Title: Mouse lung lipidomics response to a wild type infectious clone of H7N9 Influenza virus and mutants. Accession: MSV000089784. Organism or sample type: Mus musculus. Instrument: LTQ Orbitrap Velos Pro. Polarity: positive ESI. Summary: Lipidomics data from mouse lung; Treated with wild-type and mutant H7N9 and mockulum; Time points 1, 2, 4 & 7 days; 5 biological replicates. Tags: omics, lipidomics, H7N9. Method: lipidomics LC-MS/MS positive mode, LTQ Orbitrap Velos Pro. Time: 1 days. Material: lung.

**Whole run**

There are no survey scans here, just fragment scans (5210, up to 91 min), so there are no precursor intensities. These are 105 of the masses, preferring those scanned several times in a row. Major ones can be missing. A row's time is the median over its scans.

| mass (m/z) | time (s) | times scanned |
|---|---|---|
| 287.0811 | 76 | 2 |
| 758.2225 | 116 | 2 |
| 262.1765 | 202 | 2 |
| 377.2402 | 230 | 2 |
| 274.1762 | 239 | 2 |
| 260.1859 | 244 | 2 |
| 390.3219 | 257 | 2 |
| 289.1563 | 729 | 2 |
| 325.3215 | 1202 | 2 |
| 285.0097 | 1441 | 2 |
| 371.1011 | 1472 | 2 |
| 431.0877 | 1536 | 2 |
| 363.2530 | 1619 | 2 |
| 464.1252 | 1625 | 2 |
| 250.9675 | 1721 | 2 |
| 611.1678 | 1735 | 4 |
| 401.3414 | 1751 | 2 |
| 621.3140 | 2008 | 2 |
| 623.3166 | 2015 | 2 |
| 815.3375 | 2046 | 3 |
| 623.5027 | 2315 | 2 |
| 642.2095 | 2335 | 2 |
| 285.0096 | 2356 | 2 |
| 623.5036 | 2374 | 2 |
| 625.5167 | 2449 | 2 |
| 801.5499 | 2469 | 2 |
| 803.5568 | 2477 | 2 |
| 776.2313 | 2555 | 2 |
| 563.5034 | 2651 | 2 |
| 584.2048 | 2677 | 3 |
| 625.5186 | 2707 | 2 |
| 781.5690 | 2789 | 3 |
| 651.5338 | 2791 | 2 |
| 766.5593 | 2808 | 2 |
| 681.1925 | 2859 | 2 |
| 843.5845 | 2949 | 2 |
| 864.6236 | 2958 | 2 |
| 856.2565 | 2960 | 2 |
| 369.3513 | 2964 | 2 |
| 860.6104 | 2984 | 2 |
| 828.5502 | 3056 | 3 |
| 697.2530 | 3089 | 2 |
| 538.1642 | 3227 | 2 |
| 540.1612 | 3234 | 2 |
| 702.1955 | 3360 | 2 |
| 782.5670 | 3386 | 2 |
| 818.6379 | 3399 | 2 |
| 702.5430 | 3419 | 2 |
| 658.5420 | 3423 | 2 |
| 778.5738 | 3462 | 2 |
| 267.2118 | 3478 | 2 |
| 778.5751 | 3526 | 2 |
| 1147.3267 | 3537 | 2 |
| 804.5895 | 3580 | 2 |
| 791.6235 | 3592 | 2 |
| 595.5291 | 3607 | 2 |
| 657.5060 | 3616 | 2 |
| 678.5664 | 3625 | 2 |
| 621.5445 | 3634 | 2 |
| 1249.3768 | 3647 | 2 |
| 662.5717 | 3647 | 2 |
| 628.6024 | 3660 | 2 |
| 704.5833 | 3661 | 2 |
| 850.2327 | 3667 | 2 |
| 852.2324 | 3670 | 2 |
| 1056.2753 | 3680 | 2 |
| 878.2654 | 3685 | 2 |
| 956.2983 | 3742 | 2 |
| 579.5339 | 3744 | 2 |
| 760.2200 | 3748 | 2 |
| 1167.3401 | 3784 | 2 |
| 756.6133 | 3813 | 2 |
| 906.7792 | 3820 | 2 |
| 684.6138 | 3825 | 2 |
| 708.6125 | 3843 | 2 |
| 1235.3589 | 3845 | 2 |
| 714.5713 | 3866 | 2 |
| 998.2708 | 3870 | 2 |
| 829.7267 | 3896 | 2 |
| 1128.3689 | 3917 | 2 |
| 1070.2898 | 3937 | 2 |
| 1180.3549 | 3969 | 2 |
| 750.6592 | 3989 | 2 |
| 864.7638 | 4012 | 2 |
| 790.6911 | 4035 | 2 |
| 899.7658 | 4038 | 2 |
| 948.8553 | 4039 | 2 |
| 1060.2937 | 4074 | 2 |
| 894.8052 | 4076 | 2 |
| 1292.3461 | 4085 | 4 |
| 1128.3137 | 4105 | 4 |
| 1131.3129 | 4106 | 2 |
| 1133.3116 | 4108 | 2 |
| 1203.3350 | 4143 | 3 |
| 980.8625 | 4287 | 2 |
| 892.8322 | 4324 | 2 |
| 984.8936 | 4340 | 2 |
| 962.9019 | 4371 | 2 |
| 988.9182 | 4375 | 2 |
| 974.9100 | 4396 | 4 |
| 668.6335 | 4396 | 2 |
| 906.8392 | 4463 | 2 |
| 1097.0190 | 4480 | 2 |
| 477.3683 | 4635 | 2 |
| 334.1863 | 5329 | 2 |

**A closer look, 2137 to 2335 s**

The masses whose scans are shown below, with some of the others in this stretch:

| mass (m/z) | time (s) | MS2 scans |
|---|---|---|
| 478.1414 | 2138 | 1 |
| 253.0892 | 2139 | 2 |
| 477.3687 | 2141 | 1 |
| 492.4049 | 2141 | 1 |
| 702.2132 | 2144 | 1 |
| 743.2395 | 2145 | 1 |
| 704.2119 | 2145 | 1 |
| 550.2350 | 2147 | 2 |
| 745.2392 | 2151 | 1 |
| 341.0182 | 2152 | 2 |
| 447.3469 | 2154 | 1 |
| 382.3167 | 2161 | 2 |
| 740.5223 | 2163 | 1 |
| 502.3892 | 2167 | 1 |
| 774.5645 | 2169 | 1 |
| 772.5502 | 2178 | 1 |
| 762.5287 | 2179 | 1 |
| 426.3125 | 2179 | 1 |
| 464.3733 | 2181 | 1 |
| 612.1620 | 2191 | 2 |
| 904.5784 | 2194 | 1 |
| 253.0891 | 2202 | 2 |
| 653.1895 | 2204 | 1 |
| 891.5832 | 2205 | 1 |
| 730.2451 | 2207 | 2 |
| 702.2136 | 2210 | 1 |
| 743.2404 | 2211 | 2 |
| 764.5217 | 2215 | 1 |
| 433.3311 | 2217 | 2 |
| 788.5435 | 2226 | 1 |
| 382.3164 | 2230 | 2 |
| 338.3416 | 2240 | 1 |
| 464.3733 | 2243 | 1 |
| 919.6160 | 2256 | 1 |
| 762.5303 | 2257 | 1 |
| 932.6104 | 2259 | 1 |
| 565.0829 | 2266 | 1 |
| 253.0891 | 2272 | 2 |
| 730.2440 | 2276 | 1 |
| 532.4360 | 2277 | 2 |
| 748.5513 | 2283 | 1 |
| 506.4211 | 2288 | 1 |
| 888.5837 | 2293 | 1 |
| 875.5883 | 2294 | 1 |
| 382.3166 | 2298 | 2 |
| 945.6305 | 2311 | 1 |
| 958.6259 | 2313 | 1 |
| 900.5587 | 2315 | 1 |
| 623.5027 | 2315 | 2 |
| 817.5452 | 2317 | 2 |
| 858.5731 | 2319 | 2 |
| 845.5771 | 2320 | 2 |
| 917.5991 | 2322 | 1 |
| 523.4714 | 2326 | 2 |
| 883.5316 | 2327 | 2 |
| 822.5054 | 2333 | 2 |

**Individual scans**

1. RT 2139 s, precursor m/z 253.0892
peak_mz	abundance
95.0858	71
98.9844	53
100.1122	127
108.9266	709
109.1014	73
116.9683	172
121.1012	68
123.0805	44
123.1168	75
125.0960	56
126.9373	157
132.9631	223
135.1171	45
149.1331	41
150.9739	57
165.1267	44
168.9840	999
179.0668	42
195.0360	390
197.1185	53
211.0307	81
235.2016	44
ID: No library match. No confident formula. Fragments with one fitting formula: 123.1168 C9H15+, 121.1012 C9H13+, 109.1014 C8H13+, 95.0858 C7H11+.

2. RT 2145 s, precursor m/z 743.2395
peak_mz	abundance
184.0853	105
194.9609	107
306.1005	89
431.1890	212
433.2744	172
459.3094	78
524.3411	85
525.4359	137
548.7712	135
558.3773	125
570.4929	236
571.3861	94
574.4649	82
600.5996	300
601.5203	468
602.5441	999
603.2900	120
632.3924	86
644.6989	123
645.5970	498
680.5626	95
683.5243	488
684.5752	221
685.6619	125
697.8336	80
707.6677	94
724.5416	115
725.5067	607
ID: Best ion formula, uncertain: C33H43O19+. Some main peaks are unassigned, so the spectrum may be mixed.

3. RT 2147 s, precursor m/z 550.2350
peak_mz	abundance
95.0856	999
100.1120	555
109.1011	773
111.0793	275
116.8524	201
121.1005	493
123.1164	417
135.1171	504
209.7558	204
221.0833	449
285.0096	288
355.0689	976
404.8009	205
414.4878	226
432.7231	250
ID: Reads as siloxane background ion. A better scan would help confirm this. (p = 0.93)

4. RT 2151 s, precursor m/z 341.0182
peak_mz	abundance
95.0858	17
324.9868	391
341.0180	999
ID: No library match. Candidate ion formulas, none certain: C10H15O9P2+ 0.51. If right, neutral C10H14O9P2, [M+H]+. Under C10H15O9P2+: fragment formulas: 324.9868 C9H11O9P2+, 95.0858 C7H11+.

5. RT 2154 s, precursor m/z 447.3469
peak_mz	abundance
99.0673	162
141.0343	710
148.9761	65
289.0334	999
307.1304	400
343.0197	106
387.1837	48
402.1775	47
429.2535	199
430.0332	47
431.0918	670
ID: Best ion formula, uncertain: C28H47O4+. Some main peaks are unassigned, so the spectrum may be mixed.

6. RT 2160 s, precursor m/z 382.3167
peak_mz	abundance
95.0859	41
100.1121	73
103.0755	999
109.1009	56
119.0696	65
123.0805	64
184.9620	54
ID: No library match. No confident formula. Fragments with one fitting formula: 119.0696 C5H11O3+, 109.1009 C8H13+, 103.0755 C5H11O2+, 100.1121 C6H14N+.

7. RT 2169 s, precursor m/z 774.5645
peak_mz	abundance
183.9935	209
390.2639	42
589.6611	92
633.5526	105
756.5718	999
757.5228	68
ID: Best ion formula, uncertain: C42H81NO9P+. Some main peaks are unassigned, so the spectrum may be mixed.

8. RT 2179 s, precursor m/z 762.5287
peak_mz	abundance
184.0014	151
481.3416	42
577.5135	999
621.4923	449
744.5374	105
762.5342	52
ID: Ion C40H77NO10P+, likely [M+H]+ of C40H76NO10P; structure open. (p = 0.98).
Peak assignments:
  m/z 184.0014 C3H7NO6P+
  m/z 762.5342 C40H77NO10P+ (precursor)

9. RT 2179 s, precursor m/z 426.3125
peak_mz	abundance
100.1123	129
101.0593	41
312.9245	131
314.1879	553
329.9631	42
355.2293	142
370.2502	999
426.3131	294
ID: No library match. Candidate ion formulas, none certain: C24H45NO3P+ 0.16. Precursor loses C4H8 to 370.2502. Fragments with one fitting formula: 100.1123 C6H14N+.

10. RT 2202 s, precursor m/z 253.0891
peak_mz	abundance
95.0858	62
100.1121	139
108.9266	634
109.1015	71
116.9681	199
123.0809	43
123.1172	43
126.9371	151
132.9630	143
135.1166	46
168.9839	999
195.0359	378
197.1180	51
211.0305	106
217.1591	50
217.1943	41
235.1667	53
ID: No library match. No confident formula. Fragments with one fitting formula: 109.1015 C8H13+, 95.0858 C7H11+.

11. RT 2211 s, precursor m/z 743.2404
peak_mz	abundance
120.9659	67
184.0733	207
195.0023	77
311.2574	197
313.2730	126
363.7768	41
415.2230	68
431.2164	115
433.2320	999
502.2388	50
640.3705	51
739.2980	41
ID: Best ion formula, uncertain: C33H43O19+. A better scan would help confirm this.

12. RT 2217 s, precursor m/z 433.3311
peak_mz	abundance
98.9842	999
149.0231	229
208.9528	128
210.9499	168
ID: Best ion formula, uncertain: C27H45O4+. Some main peaks are unassigned, so the spectrum may be mixed.

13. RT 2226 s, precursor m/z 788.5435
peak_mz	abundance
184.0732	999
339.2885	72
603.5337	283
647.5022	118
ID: Ion C42H79NO10P+, likely [M+H]+ of C42H78NO10P; structure open. (p = 0.97).
Peak assignments:
  m/z 184.0732 C5H15NO4P+
  m/z 339.2885 C21H39O3+
  m/z 603.5337 C39H71O4+
  m/z 647.5022 C36H72O7P+

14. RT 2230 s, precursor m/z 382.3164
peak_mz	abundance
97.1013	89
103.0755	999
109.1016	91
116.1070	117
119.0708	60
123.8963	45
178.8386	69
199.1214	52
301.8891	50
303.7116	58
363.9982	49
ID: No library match. No confident formula. Fragments with one fitting formula: 119.0708 C5H11O3+, 109.1016 C8H13+, 103.0755 C5H11O2+, 97.1013 C7H13+.

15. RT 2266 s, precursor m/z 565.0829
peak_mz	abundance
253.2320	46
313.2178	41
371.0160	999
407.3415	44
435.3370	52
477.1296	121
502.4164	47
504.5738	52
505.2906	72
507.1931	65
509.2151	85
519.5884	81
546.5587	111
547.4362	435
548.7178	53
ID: Best ion formula, uncertain: C16H27N2O16P2+. (p = 0.84).
Candidates for C16H26N2O16P2 [M+H]+, with the chance of each:
  dTDP-D-glucose, Cc1cn(C2CC(O)C(COP(=O)(O)OP(=O)(O)OC3OC(CO)C(O)C(O)C3O)O2)c(=O)[nH]c1=O: 0.38
  TDP-rhamnose, Cc1cn(C2OC(COP(=O)(O)OP(=O)(O)OC3OC(C)C(O)C(O)C3O)C(O)C2O)c(=O)[nH]c1=O: 0.03
  something else: 0.59

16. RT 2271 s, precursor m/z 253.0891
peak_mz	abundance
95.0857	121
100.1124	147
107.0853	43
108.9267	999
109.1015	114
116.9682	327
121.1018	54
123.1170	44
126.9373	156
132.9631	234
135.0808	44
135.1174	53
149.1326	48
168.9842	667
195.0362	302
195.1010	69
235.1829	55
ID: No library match. No confident formula. Fragments with one fitting formula: 135.1174 C10H15+, 121.1018 C9H13+, 109.1015 C8H13+, 95.0857 C7H11+.

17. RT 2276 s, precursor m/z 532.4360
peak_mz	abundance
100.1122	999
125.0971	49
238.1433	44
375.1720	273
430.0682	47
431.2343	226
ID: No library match. Candidate ion formulas, none certain: C33H58NO4+ 0.20. Fragments with one fitting formula: 100.1122 C6H14N+.

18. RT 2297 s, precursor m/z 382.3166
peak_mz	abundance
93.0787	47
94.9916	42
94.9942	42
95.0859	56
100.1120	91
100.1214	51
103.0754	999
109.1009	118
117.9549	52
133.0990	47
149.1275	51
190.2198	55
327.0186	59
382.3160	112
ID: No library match. No confident formula. Fragments with one fitting formula: 109.1009 C8H13+, 100.1120 C6H14N+, 95.0859 C7H11+.

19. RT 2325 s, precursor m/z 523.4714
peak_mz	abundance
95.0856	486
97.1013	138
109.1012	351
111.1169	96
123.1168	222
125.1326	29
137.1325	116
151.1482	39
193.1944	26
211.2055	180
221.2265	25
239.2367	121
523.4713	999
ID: Best ion formula, uncertain: C33H63O4+.
Peak assignments:
  m/z 95.0856 C7H11+
  m/z 97.1013 C7H13+
  m/z 109.1012 C8H13+
  m/z 111.1169 C8H15+
  m/z 123.1168 C9H15+
  m/z 125.1326 C9H17+
  m/z 137.1325 C10H17+
  m/z 151.1482 C11H19+
  m/z 193.1944 C14H25+
  m/z 211.2055 C14H27O+
  m/z 221.2265 C16H29+
  m/z 239.2367 C16H31O+
  m/z 523.4713 C33H63O4+ (precursor)

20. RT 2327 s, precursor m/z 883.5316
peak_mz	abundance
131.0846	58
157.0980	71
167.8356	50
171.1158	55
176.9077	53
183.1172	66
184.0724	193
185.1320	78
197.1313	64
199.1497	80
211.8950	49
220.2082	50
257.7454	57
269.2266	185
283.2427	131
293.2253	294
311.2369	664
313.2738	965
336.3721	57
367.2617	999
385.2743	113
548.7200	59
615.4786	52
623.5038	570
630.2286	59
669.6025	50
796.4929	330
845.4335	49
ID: Lipid PI 38:6 (C47H79O13P, [M+H]+); chains and positions are not fixed. (p = 0.92).
Peak assignments:
  m/z 183.1172 C14H15+
  m/z 185.1320 C14H17+
  m/z 197.1313 C8H22O3P+
  m/z 269.2266 C20H29+
  m/z 283.2427 C21H31+
  m/z 311.2369 C22H31O+
  m/z 313.2738 C19H37O3+
  m/z 385.2743 C25H37O3+
  m/z 615.4786 C35H68O6P+
  m/z 796.4929 C43H73O11P+•

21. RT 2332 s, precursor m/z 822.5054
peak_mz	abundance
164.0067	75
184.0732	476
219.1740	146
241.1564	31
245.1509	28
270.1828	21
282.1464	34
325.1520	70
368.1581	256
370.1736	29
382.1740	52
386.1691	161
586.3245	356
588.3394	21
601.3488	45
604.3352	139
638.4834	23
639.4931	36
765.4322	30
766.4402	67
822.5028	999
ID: phosphatidylcholine; PC 40:12; C48H72NO8P; [M+H]+. Only the total of carbons and double bonds is known.
Peak assignments:
  m/z 184.0732 C5H15NO4P+
  m/z 219.1740 C15H23O+
  m/z 241.1564 C10H26O4P+
  m/z 270.1828 C11H29NO4P+
  m/z 282.1464 C11H25NO5P+
  m/z 586.3245 C37H47O4P+•
  m/z 822.5028 C48H73NO8P+ (precursor)

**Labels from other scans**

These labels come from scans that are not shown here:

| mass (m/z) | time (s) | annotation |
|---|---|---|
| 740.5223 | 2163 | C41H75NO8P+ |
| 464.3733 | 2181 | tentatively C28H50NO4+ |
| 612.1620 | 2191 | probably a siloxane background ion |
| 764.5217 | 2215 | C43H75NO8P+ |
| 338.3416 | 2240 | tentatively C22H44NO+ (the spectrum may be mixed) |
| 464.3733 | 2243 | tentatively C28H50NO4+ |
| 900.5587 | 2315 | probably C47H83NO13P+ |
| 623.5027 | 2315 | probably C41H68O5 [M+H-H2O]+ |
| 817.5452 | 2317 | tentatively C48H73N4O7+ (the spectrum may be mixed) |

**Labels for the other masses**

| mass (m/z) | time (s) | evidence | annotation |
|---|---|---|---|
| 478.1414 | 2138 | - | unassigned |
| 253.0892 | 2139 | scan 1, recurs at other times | unassigned (perhaps background, or a peak's tail) |
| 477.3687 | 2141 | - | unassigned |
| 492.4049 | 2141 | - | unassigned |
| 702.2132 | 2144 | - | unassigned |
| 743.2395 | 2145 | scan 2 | tentatively C33H43O19+ (the spectrum may be mixed) |
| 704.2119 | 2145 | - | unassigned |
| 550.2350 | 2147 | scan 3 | probably a siloxane background ion |
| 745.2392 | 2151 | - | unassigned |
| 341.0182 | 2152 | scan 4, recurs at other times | unassigned (perhaps background, or a peak's tail) |
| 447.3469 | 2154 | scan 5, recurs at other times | tentatively C28H47O4+ (the spectrum may be mixed) (perhaps background, or a peak's tail) |
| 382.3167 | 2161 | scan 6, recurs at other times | unassigned (perhaps background, or a peak's tail) |
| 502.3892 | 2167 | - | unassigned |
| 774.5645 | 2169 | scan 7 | tentatively C42H81NO9P+ (the spectrum may be mixed) |
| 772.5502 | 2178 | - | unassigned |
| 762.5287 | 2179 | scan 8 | probably C40H76NO10P [M+H]+ |
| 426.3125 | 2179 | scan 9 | unassigned |
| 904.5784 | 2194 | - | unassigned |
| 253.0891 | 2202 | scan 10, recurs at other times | unassigned (perhaps background, or a peak's tail) |
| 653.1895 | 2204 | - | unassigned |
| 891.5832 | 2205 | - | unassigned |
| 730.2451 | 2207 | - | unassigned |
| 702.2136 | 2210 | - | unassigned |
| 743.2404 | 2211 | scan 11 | tentatively C33H43O19+ |
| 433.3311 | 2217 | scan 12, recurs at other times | tentatively C27H45O4+ (the spectrum may be mixed) (perhaps background, or a peak's tail) |
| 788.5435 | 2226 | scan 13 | probably C42H78NO10P [M+H]+ |
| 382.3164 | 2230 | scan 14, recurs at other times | unassigned (perhaps background, or a peak's tail) |
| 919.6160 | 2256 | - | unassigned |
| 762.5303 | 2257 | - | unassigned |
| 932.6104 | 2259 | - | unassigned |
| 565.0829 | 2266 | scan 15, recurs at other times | tentatively C16H27N2O16P2+ (perhaps background, or a peak's tail) |
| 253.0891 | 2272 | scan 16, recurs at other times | unassigned (perhaps background, or a peak's tail) |
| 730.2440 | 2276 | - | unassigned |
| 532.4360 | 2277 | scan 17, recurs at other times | unassigned (perhaps background, or a peak's tail) |
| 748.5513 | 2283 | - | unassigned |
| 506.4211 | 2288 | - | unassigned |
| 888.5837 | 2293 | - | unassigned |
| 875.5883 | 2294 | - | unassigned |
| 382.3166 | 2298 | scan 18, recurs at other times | unassigned (perhaps background, or a peak's tail) |
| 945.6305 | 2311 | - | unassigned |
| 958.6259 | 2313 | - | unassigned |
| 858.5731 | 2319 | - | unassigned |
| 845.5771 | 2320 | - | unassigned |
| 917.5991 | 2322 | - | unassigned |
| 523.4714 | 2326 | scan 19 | tentatively C33H63O4+ |
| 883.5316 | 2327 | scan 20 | PI 38:6, C47H79O13P [M+H]+ |
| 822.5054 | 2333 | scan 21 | PC 40:12, C48H72NO8P [M+H]+ |